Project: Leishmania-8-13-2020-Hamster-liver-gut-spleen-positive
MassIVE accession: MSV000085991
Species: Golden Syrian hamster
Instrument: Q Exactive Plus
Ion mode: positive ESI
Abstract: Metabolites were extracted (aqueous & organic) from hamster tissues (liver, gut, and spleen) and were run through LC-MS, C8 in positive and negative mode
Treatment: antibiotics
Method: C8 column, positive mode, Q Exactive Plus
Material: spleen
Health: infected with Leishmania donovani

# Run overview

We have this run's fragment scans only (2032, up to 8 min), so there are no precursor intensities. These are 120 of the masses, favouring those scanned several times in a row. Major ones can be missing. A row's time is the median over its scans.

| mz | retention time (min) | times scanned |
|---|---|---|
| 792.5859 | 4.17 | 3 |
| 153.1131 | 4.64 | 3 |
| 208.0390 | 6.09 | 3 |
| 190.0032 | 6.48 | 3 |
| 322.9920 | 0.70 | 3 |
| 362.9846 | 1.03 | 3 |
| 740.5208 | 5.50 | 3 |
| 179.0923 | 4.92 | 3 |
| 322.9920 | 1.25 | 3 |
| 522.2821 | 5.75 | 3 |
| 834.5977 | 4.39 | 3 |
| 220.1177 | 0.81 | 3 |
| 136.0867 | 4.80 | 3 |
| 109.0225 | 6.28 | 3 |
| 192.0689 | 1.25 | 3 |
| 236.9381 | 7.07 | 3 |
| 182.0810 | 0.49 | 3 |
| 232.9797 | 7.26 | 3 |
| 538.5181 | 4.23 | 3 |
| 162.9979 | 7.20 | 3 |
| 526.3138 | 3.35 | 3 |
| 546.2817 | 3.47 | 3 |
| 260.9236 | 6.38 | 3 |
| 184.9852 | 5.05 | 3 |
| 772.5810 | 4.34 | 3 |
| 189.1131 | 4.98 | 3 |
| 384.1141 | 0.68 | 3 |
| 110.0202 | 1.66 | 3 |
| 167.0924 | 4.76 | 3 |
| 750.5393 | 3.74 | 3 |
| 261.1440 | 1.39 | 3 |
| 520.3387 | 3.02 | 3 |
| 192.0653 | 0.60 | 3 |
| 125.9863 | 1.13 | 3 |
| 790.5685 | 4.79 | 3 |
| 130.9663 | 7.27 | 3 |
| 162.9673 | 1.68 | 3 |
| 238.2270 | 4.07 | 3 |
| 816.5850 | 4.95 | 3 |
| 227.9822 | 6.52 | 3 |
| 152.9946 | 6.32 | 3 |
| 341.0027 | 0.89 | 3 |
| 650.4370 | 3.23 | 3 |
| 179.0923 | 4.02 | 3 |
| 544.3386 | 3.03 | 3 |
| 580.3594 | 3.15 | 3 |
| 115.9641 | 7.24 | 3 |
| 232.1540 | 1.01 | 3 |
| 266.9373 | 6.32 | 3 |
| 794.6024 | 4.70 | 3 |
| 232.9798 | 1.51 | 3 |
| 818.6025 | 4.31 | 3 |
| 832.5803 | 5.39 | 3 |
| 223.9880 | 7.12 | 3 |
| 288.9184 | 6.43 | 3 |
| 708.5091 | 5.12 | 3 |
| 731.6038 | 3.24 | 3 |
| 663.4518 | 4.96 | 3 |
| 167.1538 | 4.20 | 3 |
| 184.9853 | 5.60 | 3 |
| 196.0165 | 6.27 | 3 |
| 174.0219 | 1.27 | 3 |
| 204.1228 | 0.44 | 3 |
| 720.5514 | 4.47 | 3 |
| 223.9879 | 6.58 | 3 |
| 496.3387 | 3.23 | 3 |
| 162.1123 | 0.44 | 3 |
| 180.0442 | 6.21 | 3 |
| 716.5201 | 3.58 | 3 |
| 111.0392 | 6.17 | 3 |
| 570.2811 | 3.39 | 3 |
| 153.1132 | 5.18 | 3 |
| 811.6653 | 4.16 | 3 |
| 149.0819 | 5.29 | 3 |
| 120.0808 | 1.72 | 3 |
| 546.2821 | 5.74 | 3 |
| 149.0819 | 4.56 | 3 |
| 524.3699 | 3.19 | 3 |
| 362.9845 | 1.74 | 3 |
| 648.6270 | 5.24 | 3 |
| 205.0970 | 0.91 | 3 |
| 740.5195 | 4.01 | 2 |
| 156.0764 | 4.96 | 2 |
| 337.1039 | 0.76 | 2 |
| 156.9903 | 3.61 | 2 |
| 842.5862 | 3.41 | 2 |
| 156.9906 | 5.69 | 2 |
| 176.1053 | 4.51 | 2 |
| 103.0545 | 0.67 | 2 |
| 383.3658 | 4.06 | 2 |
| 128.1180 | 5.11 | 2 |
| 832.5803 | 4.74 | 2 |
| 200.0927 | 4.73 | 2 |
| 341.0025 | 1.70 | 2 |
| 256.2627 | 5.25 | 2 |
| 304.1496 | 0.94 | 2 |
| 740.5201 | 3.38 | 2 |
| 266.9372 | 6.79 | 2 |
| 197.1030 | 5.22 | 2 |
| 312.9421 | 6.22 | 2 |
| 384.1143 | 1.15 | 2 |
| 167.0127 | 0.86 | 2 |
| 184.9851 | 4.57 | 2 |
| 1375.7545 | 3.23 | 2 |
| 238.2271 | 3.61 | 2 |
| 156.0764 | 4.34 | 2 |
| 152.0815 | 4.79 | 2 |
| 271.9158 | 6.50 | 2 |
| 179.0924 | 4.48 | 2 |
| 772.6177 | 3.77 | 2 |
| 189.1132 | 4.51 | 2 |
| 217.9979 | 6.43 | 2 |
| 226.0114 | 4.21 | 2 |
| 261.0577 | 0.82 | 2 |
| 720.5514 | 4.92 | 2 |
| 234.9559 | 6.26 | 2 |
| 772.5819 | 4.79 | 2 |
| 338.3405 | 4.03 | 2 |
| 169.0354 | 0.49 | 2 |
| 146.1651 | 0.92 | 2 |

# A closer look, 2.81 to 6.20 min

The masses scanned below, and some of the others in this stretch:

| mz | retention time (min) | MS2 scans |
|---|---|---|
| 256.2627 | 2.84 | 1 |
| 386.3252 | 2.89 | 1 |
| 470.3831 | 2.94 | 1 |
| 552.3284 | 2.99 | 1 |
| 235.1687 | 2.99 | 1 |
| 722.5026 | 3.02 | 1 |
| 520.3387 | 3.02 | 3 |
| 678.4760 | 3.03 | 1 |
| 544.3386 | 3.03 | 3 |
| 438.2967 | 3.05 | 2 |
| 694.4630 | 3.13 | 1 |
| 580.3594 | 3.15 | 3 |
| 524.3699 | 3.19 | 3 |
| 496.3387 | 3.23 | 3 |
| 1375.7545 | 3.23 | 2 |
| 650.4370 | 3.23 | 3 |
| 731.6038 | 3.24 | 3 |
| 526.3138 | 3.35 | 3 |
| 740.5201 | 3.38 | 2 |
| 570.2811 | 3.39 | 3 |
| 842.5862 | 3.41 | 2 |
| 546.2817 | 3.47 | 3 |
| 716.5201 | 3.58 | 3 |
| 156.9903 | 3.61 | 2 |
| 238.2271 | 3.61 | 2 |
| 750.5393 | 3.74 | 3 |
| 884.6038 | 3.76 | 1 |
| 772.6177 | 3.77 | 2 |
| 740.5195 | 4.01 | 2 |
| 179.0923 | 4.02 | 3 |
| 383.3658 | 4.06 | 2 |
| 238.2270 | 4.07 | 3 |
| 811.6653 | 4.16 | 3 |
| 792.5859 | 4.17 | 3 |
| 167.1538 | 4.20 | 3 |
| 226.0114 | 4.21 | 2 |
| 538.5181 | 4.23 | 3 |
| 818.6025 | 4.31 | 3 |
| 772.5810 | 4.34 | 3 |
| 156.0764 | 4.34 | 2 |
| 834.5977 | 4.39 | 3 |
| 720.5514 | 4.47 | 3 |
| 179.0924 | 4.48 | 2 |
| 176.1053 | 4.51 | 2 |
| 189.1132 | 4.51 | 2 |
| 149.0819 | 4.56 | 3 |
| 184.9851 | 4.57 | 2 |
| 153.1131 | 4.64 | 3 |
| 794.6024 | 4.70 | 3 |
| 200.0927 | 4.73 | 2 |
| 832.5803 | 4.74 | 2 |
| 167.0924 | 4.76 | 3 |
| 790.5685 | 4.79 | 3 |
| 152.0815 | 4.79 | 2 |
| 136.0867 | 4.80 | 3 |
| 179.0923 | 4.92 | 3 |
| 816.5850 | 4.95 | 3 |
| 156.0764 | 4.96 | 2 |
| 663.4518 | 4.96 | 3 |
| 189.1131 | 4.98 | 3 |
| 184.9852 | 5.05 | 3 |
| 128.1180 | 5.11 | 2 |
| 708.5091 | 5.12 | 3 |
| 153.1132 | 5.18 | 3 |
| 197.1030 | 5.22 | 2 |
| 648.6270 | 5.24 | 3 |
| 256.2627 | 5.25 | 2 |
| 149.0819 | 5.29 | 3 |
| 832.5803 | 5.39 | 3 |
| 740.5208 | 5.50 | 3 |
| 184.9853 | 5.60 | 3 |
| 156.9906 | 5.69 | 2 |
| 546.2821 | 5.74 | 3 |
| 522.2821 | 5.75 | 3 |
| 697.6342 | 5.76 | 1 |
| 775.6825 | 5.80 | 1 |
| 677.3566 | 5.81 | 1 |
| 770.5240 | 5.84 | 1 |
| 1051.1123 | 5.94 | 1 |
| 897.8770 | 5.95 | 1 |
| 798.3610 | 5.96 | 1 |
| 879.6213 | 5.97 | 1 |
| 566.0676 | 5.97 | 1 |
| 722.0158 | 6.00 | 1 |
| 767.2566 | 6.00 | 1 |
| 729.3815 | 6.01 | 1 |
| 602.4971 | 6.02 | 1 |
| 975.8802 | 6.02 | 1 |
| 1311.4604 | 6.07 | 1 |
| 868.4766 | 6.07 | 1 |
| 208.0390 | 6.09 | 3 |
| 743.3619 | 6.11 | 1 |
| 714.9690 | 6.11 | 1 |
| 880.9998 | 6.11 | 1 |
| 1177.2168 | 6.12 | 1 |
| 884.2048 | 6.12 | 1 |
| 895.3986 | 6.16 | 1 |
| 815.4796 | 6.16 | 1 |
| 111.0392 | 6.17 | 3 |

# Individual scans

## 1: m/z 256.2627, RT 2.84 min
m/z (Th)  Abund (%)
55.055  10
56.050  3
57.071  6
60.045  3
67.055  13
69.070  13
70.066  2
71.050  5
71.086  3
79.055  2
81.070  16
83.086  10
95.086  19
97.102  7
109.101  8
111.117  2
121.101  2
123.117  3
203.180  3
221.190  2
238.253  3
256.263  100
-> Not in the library, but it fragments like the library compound (CCCCCCCCCCCCCC(=O)CN) offset by +14.0157 = +CH2. So [M+H]+ of C16H33NO. Reads as one more CH2 (methylated form or homolog).
Annotated peaks:
- 55.055 C4H7+
- 56.050 C3H6N+
- 57.071 C4H9+
- 60.045 C2H6NO+
- 67.055 C5H7+
- 69.070 C5H9+
- 70.066 C4H8N+
- 71.050 C4H7O+
- 71.086 C5H11+
- 79.055 C6H7+
- 81.070 C6H9+
- 83.086 C6H11+
- 95.086 C7H11+
- 97.102 C7H13+
- 109.101 C8H13+
- 111.117 C8H15+
- 123.117 C9H15+
- 238.253 C16H32N+ loss of H2O
- 256.263 C16H34NO+ precursor

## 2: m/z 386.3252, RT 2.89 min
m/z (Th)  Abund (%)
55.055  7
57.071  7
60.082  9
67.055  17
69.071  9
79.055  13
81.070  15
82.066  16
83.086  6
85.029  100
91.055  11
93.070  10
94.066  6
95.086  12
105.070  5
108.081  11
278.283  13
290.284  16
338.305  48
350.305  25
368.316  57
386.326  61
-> [M+H]+ of CAR 15:0, C22H43NO4 (rule-based lipid annotation). Branching and the place of the chain on the backbone are not determined.
Annotated peaks:
- 55.055 C4H7+
- 57.071 C4H9+
- 60.082 C3H10N+
- 67.055 C5H7+
- 69.071 C5H9+
- 79.055 C6H7+
- 81.070 C6H9+
- 82.066 C5H8N+
- 83.086 C6H11+
- 85.029 C4H5O2+
- 91.055 C7H7+
- 93.070 C7H9+
- 94.066 C6H8N+
- 95.086 C7H11+
- 105.070 C8H9+
- 108.081 C7H10N+
- 290.284 C20H36N+
- 338.305 C21H40NO2+ loss of CH4O2
- 350.305 C22H40NO2+ loss of 2 H2O
- 368.316 C22H42NO3+ loss of H2O
- 386.326 C22H44NO4+ precursor

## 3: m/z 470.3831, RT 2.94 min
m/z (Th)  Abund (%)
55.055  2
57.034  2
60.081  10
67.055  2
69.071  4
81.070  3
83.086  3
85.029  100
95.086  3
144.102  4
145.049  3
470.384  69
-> acylcarnitine; CAR 20:1;O; C27H51NO5; [M+H]+. Only the carbons, unsaturation and extra oxygens of the chain are known.
Annotated peaks:
- 60.081 C3H10N+
- 85.029 C4H5O2+
- 144.102 C7H14NO2+
- 470.384 C27H52NO5+ precursor

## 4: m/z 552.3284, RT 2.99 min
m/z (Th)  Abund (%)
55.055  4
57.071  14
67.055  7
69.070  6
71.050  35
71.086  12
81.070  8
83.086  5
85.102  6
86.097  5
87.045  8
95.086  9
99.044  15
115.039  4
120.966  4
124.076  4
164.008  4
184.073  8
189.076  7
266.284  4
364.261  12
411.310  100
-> Composition C26H51NO9P+; not identified further. Class: Glycerophospholipids.
Annotated peaks:
- 57.071 C4H9+
- 67.055 C5H7+
- 69.070 C5H9+
- 71.050 C4H7O+
- 71.086 C5H11+
- 81.070 C6H9+
- 83.086 C6H11+
- 85.102 C6H13+
- 86.097 C5H12N+
- 87.045 C4H7O2+
- 95.086 C7H11+
- 99.044 C5H7O2+
- 115.039 C5H7O3+
- 184.073 C5H15NO4P+
- 189.076 C8H13O5+
- 364.261 C18H39NO4P+
- 411.310 C24H43O5+

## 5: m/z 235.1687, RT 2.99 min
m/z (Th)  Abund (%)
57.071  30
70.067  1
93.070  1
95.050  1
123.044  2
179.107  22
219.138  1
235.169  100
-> Composition C15H23O2+; not identified further.
Annotated peaks:
- 57.071 C4H9+
- 123.044 C7H7O2+
- 179.107 C11H15O2+ loss of C4H8
- 235.169 C15H23O2+ precursor

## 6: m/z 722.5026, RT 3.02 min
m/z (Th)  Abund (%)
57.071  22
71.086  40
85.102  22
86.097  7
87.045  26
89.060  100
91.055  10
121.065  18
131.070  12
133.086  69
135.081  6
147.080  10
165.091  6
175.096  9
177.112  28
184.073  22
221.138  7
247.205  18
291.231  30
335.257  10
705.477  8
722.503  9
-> Composition C37H72NO12+; not identified further. Class: Phenol ethers.
Annotated peaks:
- 57.071 C4H9+
- 71.086 C5H11+
- 85.102 C6H13+
- 87.045 C4H7O2+
- 89.060 C4H9O2+
- 91.055 C7H7+
- 121.065 C8H9O+
- 131.070 C6H11O3+
- 133.086 C6H13O3+
- 135.081 C9H11O+
- 147.080 C10H11O+
- 165.091 C10H13O2+
- 175.096 C8H15O4+
- 177.112 C8H17O4+
- 221.138 C10H21O5+
- 247.205 C17H27O+
- 291.231 C19H31O2+
- 335.257 C21H35O3+
- 705.477 C37H69O12+ loss of NH3
- 722.503 C37H72NO12+ precursor

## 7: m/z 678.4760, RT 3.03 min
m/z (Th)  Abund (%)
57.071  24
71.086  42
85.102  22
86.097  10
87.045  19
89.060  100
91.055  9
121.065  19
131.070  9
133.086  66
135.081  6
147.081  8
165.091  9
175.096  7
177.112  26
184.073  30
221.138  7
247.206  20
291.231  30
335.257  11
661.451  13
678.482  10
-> Level 4: C35H68NO11+.
Annotated peaks:
- 57.071 C4H9+
- 71.086 C5H11+
- 85.102 C6H13+
- 87.045 C4H7O2+
- 89.060 C4H9O2+
- 91.055 C7H7+
- 121.065 C8H9O+
- 131.070 C6H11O3+
- 133.086 C6H13O3+
- 135.081 C9H11O+
- 147.081 C10H11O+
- 165.091 C10H13O2+
- 175.096 C8H15O4+
- 177.112 C8H17O4+
- 221.138 C10H21O5+
- 247.206 C17H27O+
- 291.231 C19H31O2+
- 661.451 C35H65O11+ loss of NH3
- 678.482 C35H68NO11+ precursor

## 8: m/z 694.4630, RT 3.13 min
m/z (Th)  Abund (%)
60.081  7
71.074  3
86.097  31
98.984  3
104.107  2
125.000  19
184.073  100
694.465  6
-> Lipid PC 27:1;O2 (C35H69NO10P, [M]+); chains and positions are not fixed.
Annotated peaks:
- 60.081 C3H10N+
- 86.097 C5H12N+
- 125.000 C2H6O4P+
- 184.073 C5H15NO4P+
- 694.465 C35H69NO10P+ precursor

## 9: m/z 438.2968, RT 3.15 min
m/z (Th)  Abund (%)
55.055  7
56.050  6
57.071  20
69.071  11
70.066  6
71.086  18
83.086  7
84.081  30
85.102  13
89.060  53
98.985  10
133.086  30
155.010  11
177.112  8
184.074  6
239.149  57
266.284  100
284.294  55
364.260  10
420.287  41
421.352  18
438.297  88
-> Lipid LPE O-16:1 (C21H44NO6P, [M+H]+); chains and positions are not fixed.
Annotated peaks:
- 55.055 C4H7+
- 56.050 C3H6N+
- 57.071 C4H9+
- 69.071 C5H9+
- 70.066 C4H8N+
- 71.086 C5H11+
- 83.086 C6H11+
- 84.081 C5H10N+
- 85.102 C6H13+
- 98.985 H4O4P+
- 155.010 C3H8O5P+
- 184.074 C5H15NO4P+
- 266.284 C18H36N+
- 284.294 C18H38NO+
- 364.260 C18H39NO4P+ loss of C3H6O2
- 420.287 C21H43NO5P+ loss of H2O
- 438.297 C21H45NO6P+ precursor

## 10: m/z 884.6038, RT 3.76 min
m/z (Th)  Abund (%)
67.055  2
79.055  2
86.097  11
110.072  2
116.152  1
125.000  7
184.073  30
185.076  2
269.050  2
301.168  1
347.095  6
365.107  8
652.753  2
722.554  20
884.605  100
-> Neutral losses: C6H10O5 to 722.554. Fragments with one fitting formula: 110.072 C5H8N3+, 86.097 C5H12N+, 79.055 C6H7+, 67.055 C5H7+.

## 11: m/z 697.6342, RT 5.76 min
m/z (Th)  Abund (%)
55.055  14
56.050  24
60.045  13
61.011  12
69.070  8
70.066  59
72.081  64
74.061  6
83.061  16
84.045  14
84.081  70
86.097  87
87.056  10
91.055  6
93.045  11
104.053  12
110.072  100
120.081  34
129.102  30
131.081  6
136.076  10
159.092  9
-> Fragments with one fitting formula: 159.092 C10H11N2+, 131.081 C5H11N2O2+, 120.081 C8H10N+, 110.072 C5H8N3+, 93.045 C5H5N2+, 91.055 C7H7+, 87.056 C3H7N2O+, 86.097 C5H12N+, 84.081 C5H10N+, 84.045 C4H6NO+, 83.061 C4H7N2+, 74.061 C3H8NO+, 72.081 C4H10N+, 70.066 C4H8N+, 69.070 C5H9+, 60.045 C2H6NO+, 56.050 C3H6N+, 55.055 C4H7+. Possible markers: 120.081 (phenylalanine immonium), 110.072 (histidine immonium), 84.081 (lysine or pipecolate immonium).

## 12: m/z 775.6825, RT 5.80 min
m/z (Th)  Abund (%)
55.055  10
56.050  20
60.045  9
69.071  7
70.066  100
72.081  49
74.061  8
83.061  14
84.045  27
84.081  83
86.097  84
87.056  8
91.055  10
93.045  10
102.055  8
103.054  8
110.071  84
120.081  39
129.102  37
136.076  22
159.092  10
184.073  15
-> Fragments with one fitting formula: 159.092 C10H11N2+, 120.081 C8H10N+, 110.071 C5H8N3+, 103.054 C8H7+, 102.055 C4H8NO2+, 93.045 C5H5N2+, 91.055 C7H7+, 87.056 C3H7N2O+, 86.097 C5H12N+, 84.081 C5H10N+, 84.045 C4H6NO+, 83.061 C4H7N2+, 74.061 C3H8NO+, 72.081 C4H10N+, 70.066 C4H8N+, 69.071 C5H9+, 60.045 C2H6NO+, 56.050 C3H6N+, 55.055 C4H7+. Possible markers: 120.081 (phenylalanine immonium), 110.071 (histidine immonium), 84.081 (lysine or pipecolate immonium).

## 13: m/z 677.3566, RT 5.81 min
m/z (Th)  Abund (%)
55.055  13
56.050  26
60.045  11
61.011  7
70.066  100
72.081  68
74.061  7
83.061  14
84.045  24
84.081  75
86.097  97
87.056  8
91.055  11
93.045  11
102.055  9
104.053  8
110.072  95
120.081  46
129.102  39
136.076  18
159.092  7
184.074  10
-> Fragments with one fitting formula: 159.092 C10H11N2+, 136.076 C8H10NO+, 120.081 C8H10N+, 110.072 C5H8N3+, 102.055 C4H8NO2+, 93.045 C5H5N2+, 91.055 C7H7+, 87.056 C3H7N2O+, 86.097 C5H12N+, 84.081 C5H10N+, 84.045 C4H6NO+, 83.061 C4H7N2+, 74.061 C3H8NO+, 72.081 C4H10N+, 70.066 C4H8N+, 60.045 C2H6NO+, 56.050 C3H6N+, 55.055 C4H7+. Possible markers: 136.076 (tyrosine immonium), 120.081 (phenylalanine immonium), 110.072 (histidine immonium).

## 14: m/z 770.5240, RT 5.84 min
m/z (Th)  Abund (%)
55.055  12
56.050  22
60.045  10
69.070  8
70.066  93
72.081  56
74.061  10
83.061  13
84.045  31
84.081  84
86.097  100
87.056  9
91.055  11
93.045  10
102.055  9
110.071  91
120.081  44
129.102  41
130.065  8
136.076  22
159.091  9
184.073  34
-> Fragments with one fitting formula: 159.091 C10H11N2+, 130.065 C9H8N+, 120.081 C8H10N+, 110.071 C5H8N3+, 102.055 C4H8NO2+, 93.045 C5H5N2+, 91.055 C7H7+, 87.056 C3H7N2O+, 86.097 C5H12N+, 84.081 C5H10N+, 84.045 C4H6NO+, 83.061 C4H7N2+, 74.061 C3H8NO+, 72.081 C4H10N+, 70.066 C4H8N+, 69.070 C5H9+, 60.045 C2H6NO+, 56.050 C3H6N+, 55.055 C4H7+. Possible markers: 120.081 (phenylalanine immonium), 110.071 (histidine immonium), 84.081 (lysine or pipecolate immonium).

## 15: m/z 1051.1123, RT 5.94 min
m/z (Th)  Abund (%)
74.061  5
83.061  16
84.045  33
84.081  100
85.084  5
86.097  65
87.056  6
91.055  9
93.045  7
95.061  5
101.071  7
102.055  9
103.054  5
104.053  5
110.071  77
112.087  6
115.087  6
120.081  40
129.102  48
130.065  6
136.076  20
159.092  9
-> Fragments with one fitting formula: 159.092 C10H11N2+, 130.065 C9H8N+, 120.081 C8H10N+, 115.087 C5H11N2O+, 112.087 C5H10N3+, 110.071 C5H8N3+, 103.054 C8H7+, 102.055 C4H8NO2+, 101.071 C4H9N2O+, 95.061 C5H7N2+, 93.045 C5H5N2+, 91.055 C7H7+, 87.056 C3H7N2O+, 86.097 C5H12N+, 84.081 C5H10N+, 84.045 C4H6NO+, 83.061 C4H7N2+, 74.061 C3H8NO+. Possible markers: 120.081 (phenylalanine immonium), 110.071 (histidine immonium), 84.081 (lysine or pipecolate immonium).

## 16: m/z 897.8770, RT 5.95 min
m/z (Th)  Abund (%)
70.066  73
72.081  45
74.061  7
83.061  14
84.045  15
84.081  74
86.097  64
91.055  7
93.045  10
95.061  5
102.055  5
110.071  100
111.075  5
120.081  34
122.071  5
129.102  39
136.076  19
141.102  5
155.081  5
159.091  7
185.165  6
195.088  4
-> Fragments with one fitting formula: 159.091 C10H11N2+, 120.081 C8H10N+, 110.071 C5H8N3+, 102.055 C4H8NO2+, 95.061 C5H7N2+, 93.045 C5H5N2+, 91.055 C7H7+, 86.097 C5H12N+, 84.081 C5H10N+, 84.045 C4H6NO+, 83.061 C4H7N2+, 74.061 C3H8NO+, 72.081 C4H10N+, 70.066 C4H8N+. Possible markers: 120.081 (phenylalanine immonium), 110.071 (histidine immonium), 86.097 (leucine or isoleucine immonium).

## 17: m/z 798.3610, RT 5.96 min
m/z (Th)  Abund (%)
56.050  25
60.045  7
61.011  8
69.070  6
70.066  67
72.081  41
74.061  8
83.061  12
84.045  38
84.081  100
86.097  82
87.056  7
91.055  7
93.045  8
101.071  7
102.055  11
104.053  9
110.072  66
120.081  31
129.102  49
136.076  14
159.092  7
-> Fragments with one fitting formula: 159.092 C10H11N2+, 136.076 C8H10NO+, 120.081 C8H10N+, 110.072 C5H8N3+, 102.055 C4H8NO2+, 101.071 C4H9N2O+, 93.045 C5H5N2+, 91.055 C7H7+, 87.056 C3H7N2O+, 86.097 C5H12N+, 84.081 C5H10N+, 84.045 C4H6NO+, 83.061 C4H7N2+, 74.061 C3H8NO+, 72.081 C4H10N+, 70.066 C4H8N+, 69.070 C5H9+, 60.045 C2H6NO+, 56.050 C3H6N+. Possible markers: 120.081 (phenylalanine immonium), 110.072 (histidine immonium), 86.097 (leucine or isoleucine immonium).

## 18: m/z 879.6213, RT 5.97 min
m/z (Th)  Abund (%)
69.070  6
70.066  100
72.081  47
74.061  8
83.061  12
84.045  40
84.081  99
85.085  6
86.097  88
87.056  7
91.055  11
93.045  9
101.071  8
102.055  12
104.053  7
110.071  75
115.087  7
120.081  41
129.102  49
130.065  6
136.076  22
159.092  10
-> Fragments with one fitting formula: 159.092 C10H11N2+, 130.065 C9H8N+, 120.081 C8H10N+, 115.087 C5H11N2O+, 110.071 C5H8N3+, 102.055 C4H8NO2+, 101.071 C4H9N2O+, 93.045 C5H5N2+, 91.055 C7H7+, 87.056 C3H7N2O+, 86.097 C5H12N+, 84.081 C5H10N+, 84.045 C4H6NO+, 83.061 C4H7N2+, 74.061 C3H8NO+, 72.081 C4H10N+, 70.066 C4H8N+, 69.070 C5H9+. Possible markers: 120.081 (phenylalanine immonium), 110.071 (histidine immonium), 86.097 (leucine or isoleucine immonium).

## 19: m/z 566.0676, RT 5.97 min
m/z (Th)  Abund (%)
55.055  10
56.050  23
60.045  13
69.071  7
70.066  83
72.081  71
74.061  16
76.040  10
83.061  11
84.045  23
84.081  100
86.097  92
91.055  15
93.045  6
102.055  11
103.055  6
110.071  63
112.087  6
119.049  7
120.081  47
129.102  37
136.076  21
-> Fragments with one fitting formula: 120.081 C8H10N+, 112.087 C5H10N3+, 110.071 C5H8N3+, 103.055 C8H7+, 102.055 C4H8NO2+, 93.045 C5H5N2+, 91.055 C7H7+, 86.097 C5H12N+, 84.081 C5H10N+, 84.045 C4H6NO+, 83.061 C4H7N2+, 76.040 C2H6NO2+, 74.061 C3H8NO+, 72.081 C4H10N+, 70.066 C4H8N+, 69.071 C5H9+, 60.045 C2H6NO+, 56.050 C3H6N+, 55.055 C4H7+. Possible markers: 120.081 (phenylalanine immonium), 110.071 (histidine immonium), 86.097 (leucine or isoleucine immonium).

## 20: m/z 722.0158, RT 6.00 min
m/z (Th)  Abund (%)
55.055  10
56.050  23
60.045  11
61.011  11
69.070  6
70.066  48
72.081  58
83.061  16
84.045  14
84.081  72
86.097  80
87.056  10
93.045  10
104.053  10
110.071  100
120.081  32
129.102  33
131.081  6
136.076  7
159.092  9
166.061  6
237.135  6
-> Fragments with one fitting formula: 159.092 C10H11N2+, 131.081 C5H11N2O2+, 120.081 C8H10N+, 110.071 C5H8N3+, 93.045 C5H5N2+, 87.056 C3H7N2O+, 86.097 C5H12N+, 84.081 C5H10N+, 84.045 C4H6NO+, 83.061 C4H7N2+, 72.081 C4H10N+, 70.066 C4H8N+, 69.070 C5H9+, 60.045 C2H6NO+, 56.050 C3H6N+, 55.055 C4H7+. Possible markers: 120.081 (phenylalanine immonium), 110.071 (histidine immonium), 86.097 (leucine or isoleucine immonium).

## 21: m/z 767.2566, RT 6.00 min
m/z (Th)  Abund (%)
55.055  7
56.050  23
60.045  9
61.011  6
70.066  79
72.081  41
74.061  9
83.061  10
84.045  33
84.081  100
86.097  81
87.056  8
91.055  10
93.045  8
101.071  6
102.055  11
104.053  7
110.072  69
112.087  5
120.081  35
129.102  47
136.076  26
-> Fragments with one fitting formula: 120.081 C8H10N+, 112.087 C5H10N3+, 110.072 C5H8N3+, 102.055 C4H8NO2+, 101.071 C4H9N2O+, 93.045 C5H5N2+, 91.055 C7H7+, 87.056 C3H7N2O+, 86.097 C5H12N+, 84.081 C5H10N+, 84.045 C4H6NO+, 83.061 C4H7N2+, 74.061 C3H8NO+, 72.081 C4H10N+, 70.066 C4H8N+, 60.045 C2H6NO+, 56.050 C3H6N+, 55.055 C4H7+. Possible markers: 120.081 (phenylalanine immonium), 110.072 (histidine immonium), 86.097 (leucine or isoleucine immonium).

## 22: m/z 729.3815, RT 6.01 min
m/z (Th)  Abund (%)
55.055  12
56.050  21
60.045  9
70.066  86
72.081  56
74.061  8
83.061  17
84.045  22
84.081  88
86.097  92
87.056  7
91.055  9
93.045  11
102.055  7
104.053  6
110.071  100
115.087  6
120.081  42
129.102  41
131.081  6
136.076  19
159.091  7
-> Fragments with one fitting formula: 159.091 C10H11N2+, 131.081 C5H11N2O2+, 120.081 C8H10N+, 115.087 C5H11N2O+, 110.071 C5H8N3+, 102.055 C4H8NO2+, 93.045 C5H5N2+, 91.055 C7H7+, 87.056 C3H7N2O+, 86.097 C5H12N+, 84.081 C5H10N+, 84.045 C4H6NO+, 83.061 C4H7N2+, 74.061 C3H8NO+, 72.081 C4H10N+, 70.066 C4H8N+, 60.045 C2H6NO+, 56.050 C3H6N+, 55.055 C4H7+. Possible markers: 120.081 (phenylalanine immonium), 110.071 (histidine immonium), 86.097 (leucine or isoleucine immonium).

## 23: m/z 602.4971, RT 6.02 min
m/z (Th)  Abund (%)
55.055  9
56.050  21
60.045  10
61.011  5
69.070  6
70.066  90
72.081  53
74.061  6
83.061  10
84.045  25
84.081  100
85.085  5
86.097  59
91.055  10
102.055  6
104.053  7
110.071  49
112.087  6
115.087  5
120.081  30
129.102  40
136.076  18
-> Fragments with one fitting formula: 120.081 C8H10N+, 110.071 C5H8N3+, 102.055 C4H8NO2+, 91.055 C7H7+, 86.097 C5H12N+, 84.081 C5H10N+, 84.045 C4H6NO+, 83.061 C4H7N2+, 74.061 C3H8NO+, 72.081 C4H10N+, 70.066 C4H8N+, 69.070 C5H9+, 60.045 C2H6NO+, 56.050 C3H6N+, 55.055 C4H7+. Possible markers: 120.081 (phenylalanine immonium), 110.071 (histidine immonium), 86.097 (leucine or isoleucine immonium).

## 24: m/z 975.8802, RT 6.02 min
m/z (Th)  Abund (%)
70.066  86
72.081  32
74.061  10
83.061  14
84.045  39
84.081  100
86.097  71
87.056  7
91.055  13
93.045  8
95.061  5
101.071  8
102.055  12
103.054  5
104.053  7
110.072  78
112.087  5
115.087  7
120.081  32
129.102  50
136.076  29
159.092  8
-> Fragments with one fitting formula: 159.092 C10H11N2+, 120.081 C8H10N+, 115.087 C5H11N2O+, 112.087 C5H10N3+, 110.072 C5H8N3+, 102.055 C4H8NO2+, 101.071 C4H9N2O+, 95.061 C5H7N2+, 93.045 C5H5N2+, 91.055 C7H7+, 87.056 C3H7N2O+, 86.097 C5H12N+, 84.081 C5H10N+, 84.045 C4H6NO+, 83.061 C4H7N2+, 74.061 C3H8NO+, 72.081 C4H10N+, 70.066 C4H8N+. Possible markers: 120.081 (phenylalanine immonium), 110.072 (histidine immonium), 86.097 (leucine or isoleucine immonium).

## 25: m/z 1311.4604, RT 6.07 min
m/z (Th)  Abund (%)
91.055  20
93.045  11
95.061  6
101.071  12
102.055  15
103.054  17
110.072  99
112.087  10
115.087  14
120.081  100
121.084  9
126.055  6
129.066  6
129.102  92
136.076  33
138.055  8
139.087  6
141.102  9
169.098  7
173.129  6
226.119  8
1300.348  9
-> Fragments with one fitting formula: 169.098 C8H13N2O2+, 129.066 C5H9N2O2+, 120.081 C8H10N+, 115.087 C5H11N2O+, 112.087 C5H10N3+, 110.072 C5H8N3+, 103.054 C8H7+, 102.055 C4H8NO2+, 101.071 C4H9N2O+, 95.061 C5H7N2+, 93.045 C5H5N2+, 91.055 C7H7+. Possible markers: 120.081 (phenylalanine immonium), 110.072 (histidine immonium), 91.055 (benzyl or tropylium).

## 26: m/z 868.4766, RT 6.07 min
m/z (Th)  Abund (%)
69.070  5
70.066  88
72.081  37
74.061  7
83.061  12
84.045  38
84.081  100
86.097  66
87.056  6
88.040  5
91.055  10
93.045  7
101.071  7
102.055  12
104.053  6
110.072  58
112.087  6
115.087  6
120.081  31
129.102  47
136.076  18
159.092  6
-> Fragments with one fitting formula: 159.092 C10H11N2+, 120.081 C8H10N+, 115.087 C5H11N2O+, 112.087 C5H10N3+, 110.072 C5H8N3+, 102.055 C4H8NO2+, 101.071 C4H9N2O+, 93.045 C5H5N2+, 91.055 C7H7+, 88.040 C3H6NO2+, 87.056 C3H7N2O+, 86.097 C5H12N+, 84.081 C5H10N+, 84.045 C4H6NO+, 83.061 C4H7N2+, 74.061 C3H8NO+, 72.081 C4H10N+, 70.066 C4H8N+, 69.070 C5H9+. Possible markers: 120.081 (phenylalanine immonium), 110.072 (histidine immonium), 86.097 (leucine or isoleucine immonium).

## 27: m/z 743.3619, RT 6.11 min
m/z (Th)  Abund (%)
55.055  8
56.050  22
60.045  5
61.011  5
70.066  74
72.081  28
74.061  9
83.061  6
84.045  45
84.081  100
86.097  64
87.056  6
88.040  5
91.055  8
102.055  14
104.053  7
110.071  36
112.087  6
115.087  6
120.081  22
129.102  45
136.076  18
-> Fragments with one fitting formula: 120.081 C8H10N+, 115.087 C5H11N2O+, 112.087 C5H10N3+, 110.071 C5H8N3+, 102.055 C4H8NO2+, 91.055 C7H7+, 88.040 C3H6NO2+, 87.056 C3H7N2O+, 86.097 C5H12N+, 84.081 C5H10N+, 84.045 C4H6NO+, 83.061 C4H7N2+, 74.061 C3H8NO+, 72.081 C4H10N+, 70.066 C4H8N+, 60.045 C2H6NO+, 56.050 C3H6N+, 55.055 C4H7+. Possible markers: 120.081 (phenylalanine immonium), 110.071 (histidine immonium), 86.097 (leucine or isoleucine immonium).

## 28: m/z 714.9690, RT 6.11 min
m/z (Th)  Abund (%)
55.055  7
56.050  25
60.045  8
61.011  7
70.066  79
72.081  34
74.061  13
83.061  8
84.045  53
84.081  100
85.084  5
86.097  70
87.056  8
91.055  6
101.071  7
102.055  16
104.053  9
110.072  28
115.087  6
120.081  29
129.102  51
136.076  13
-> Fragments with one fitting formula: 120.081 C8H10N+, 115.087 C5H11N2O+, 110.072 C5H8N3+, 102.055 C4H8NO2+, 101.071 C4H9N2O+, 91.055 C7H7+, 87.056 C3H7N2O+, 86.097 C5H12N+, 84.081 C5H10N+, 84.045 C4H6NO+, 83.061 C4H7N2+, 74.061 C3H8NO+, 72.081 C4H10N+, 70.066 C4H8N+, 60.045 C2H6NO+, 56.050 C3H6N+, 55.055 C4H7+. Possible markers: 120.081 (phenylalanine immonium), 110.072 (histidine immonium), 86.097 (leucine or isoleucine immonium).

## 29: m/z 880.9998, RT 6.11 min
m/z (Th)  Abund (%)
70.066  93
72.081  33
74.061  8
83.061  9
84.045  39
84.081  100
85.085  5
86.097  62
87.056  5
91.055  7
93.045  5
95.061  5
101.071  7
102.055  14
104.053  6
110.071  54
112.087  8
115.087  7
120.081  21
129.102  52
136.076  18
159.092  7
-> Fragments with one fitting formula: 159.092 C10H11N2+, 120.081 C8H10N+, 115.087 C5H11N2O+, 112.087 C5H10N3+, 110.071 C5H8N3+, 102.055 C4H8NO2+, 101.071 C4H9N2O+, 91.055 C7H7+, 86.097 C5H12N+, 84.081 C5H10N+, 84.045 C4H6NO+, 83.061 C4H7N2+, 74.061 C3H8NO+, 72.081 C4H10N+, 70.066 C4H8N+. Possible markers: 120.081 (phenylalanine immonium), 110.071 (histidine immonium), 86.097 (leucine or isoleucine immonium).

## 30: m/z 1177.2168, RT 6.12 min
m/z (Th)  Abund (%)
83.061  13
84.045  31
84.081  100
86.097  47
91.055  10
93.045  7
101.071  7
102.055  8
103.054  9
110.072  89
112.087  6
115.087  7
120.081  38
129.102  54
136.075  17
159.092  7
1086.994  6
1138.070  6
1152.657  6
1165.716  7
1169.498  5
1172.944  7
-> Fragments with one fitting formula: 159.092 C10H11N2+, 120.081 C8H10N+, 115.087 C5H11N2O+, 112.087 C5H10N3+, 110.072 C5H8N3+, 103.054 C8H7+, 102.055 C4H8NO2+, 101.071 C4H9N2O+, 93.045 C5H5N2+, 91.055 C7H7+, 86.097 C5H12N+, 84.081 C5H10N+, 84.045 C4H6NO+, 83.061 C4H7N2+. Possible markers: 120.081 (phenylalanine immonium), 110.072 (histidine immonium), 86.097 (leucine or isoleucine immonium).

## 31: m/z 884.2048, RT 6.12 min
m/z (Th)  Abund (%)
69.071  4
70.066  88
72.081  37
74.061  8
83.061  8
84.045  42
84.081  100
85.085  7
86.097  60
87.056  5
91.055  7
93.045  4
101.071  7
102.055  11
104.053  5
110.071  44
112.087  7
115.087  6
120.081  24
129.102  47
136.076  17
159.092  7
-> Fragments with one fitting formula: 159.092 C10H11N2+, 120.081 C8H10N+, 115.087 C5H11N2O+, 112.087 C5H10N3+, 110.071 C5H8N3+, 102.055 C4H8NO2+, 101.071 C4H9N2O+, 91.055 C7H7+, 87.056 C3H7N2O+, 86.097 C5H12N+, 84.081 C5H10N+, 84.045 C4H6NO+, 83.061 C4H7N2+, 74.061 C3H8NO+, 72.081 C4H10N+, 70.066 C4H8N+. Possible markers: 120.081 (phenylalanine immonium), 110.071 (histidine immonium), 86.097 (leucine or isoleucine immonium).

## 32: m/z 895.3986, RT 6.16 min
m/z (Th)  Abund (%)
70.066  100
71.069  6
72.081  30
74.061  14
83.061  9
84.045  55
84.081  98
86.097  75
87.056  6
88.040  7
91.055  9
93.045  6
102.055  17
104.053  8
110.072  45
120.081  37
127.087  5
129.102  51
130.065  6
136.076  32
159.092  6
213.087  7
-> Fragments with one fitting formula: 159.092 C10H11N2+, 130.065 C9H8N+, 120.081 C8H10N+, 110.072 C5H8N3+, 102.055 C4H8NO2+, 93.045 C5H5N2+, 91.055 C7H7+, 88.040 C3H6NO2+, 87.056 C3H7N2O+, 86.097 C5H12N+, 84.081 C5H10N+, 84.045 C4H6NO+, 83.061 C4H7N2+, 74.061 C3H8NO+, 72.081 C4H10N+, 70.066 C4H8N+. Possible markers: 120.081 (phenylalanine immonium), 110.072 (histidine immonium), 86.097 (leucine or isoleucine immonium).

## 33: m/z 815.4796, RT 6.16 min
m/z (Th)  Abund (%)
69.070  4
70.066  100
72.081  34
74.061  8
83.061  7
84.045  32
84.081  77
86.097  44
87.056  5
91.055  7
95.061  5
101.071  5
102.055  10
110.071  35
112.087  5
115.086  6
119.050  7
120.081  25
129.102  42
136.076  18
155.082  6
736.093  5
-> Fragments with one fitting formula: 120.081 C8H10N+, 115.086 C5H11N2O+, 110.071 C5H8N3+, 102.055 C4H8NO2+, 101.071 C4H9N2O+, 91.055 C7H7+, 87.056 C3H7N2O+, 86.097 C5H12N+, 84.081 C5H10N+, 84.045 C4H6NO+, 83.061 C4H7N2+, 74.061 C3H8NO+, 72.081 C4H10N+, 70.066 C4H8N+. Possible markers: 120.081 (phenylalanine immonium), 110.071 (histidine immonium), 86.097 (leucine or isoleucine immonium).

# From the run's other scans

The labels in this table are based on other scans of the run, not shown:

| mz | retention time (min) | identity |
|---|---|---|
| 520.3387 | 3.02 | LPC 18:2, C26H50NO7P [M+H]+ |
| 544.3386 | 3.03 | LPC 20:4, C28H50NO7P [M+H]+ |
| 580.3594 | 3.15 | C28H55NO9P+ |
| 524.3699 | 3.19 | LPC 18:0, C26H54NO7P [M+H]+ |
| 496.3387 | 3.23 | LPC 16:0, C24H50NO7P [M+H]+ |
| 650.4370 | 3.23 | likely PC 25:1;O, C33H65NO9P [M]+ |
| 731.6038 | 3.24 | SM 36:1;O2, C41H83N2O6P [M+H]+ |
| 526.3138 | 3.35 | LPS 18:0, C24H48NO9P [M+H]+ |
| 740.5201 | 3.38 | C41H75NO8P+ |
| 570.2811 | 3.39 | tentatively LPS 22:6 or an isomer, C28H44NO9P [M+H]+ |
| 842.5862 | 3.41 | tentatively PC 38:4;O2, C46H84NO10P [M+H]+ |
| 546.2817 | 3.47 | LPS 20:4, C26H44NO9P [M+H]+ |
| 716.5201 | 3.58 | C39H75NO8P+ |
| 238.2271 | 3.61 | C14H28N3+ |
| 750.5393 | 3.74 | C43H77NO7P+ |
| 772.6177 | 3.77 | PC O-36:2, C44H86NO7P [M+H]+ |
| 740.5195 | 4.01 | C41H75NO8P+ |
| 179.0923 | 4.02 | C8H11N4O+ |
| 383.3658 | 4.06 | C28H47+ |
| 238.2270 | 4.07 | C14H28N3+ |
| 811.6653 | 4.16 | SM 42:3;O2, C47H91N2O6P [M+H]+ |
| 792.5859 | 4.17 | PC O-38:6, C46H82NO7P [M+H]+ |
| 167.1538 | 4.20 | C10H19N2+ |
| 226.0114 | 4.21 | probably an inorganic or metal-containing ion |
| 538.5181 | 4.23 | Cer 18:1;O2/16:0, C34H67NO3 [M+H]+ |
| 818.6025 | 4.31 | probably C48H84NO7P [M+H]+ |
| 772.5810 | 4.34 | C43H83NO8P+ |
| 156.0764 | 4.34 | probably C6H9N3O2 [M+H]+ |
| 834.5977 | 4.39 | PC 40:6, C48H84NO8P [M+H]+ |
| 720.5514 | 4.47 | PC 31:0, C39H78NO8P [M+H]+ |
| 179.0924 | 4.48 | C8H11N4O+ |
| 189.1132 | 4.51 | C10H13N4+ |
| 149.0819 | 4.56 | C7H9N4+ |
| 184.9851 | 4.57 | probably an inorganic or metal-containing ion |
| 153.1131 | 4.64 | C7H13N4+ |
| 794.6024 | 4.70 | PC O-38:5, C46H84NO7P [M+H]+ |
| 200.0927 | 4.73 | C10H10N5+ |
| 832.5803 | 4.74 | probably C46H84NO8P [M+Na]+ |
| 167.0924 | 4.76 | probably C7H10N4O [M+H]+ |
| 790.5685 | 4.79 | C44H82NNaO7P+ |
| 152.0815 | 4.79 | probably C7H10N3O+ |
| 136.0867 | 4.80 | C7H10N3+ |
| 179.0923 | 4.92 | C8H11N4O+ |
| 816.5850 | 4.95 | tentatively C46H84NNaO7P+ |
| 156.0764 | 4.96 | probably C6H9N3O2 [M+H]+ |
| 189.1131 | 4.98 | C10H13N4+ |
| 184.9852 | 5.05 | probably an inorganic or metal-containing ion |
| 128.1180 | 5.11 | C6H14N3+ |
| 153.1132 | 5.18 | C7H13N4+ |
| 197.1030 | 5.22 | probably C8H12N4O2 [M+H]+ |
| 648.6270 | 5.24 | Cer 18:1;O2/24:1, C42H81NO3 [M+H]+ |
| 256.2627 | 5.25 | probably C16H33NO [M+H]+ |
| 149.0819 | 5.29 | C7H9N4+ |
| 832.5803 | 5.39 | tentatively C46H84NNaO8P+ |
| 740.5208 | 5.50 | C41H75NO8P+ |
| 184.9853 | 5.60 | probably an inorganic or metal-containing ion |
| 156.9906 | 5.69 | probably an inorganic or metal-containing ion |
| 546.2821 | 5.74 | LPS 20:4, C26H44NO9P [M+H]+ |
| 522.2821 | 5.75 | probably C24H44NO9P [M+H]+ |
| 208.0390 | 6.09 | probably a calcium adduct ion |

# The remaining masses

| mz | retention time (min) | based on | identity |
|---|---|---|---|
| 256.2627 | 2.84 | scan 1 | probably C16H33NO [M+H]+ |
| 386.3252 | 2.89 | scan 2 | CAR 15:0, C22H43NO4 [M+H]+ |
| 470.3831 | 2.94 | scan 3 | CAR 20:1;O, C27H51NO5 [M+H]+ |
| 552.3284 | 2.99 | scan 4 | C26H51NO9P+ |
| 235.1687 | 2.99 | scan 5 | C15H23O2+ |
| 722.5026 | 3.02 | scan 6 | C37H72NO12+, in a PEG-type series, so probably a contaminant |
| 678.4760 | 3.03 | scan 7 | C35H68NO11+, in a PEG-type series, so probably a contaminant |
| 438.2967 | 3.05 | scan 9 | LPE O-16:1, C21H44NO6P [M+H]+ |
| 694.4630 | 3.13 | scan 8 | PC 27:1;O2, C35H69NO10P [M]+ |
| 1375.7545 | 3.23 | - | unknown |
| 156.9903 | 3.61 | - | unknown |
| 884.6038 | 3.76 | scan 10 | unknown |
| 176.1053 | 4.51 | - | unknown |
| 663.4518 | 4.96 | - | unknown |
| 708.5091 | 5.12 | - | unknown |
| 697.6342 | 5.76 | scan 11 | unknown |
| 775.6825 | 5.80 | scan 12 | unknown |
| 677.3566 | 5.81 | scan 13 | unknown |
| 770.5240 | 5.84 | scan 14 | unknown |
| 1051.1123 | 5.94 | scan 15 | unknown |
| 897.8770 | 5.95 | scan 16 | unknown |
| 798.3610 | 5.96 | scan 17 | unknown |
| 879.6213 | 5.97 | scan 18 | unknown |
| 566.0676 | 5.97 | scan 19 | unknown |
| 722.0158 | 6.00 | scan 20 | unknown |
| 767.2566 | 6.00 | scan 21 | unknown |
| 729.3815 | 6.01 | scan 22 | unknown |
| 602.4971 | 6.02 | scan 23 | unknown |
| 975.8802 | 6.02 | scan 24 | unknown |
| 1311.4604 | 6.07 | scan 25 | unknown |
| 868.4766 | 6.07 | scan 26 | unknown |
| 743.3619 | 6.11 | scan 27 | unknown |
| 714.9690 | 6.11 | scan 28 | unknown |
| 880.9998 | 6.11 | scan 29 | unknown |
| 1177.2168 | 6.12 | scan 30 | unknown |
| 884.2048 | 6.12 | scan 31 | unknown |
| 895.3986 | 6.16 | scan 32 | unknown |
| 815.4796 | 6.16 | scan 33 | unknown |
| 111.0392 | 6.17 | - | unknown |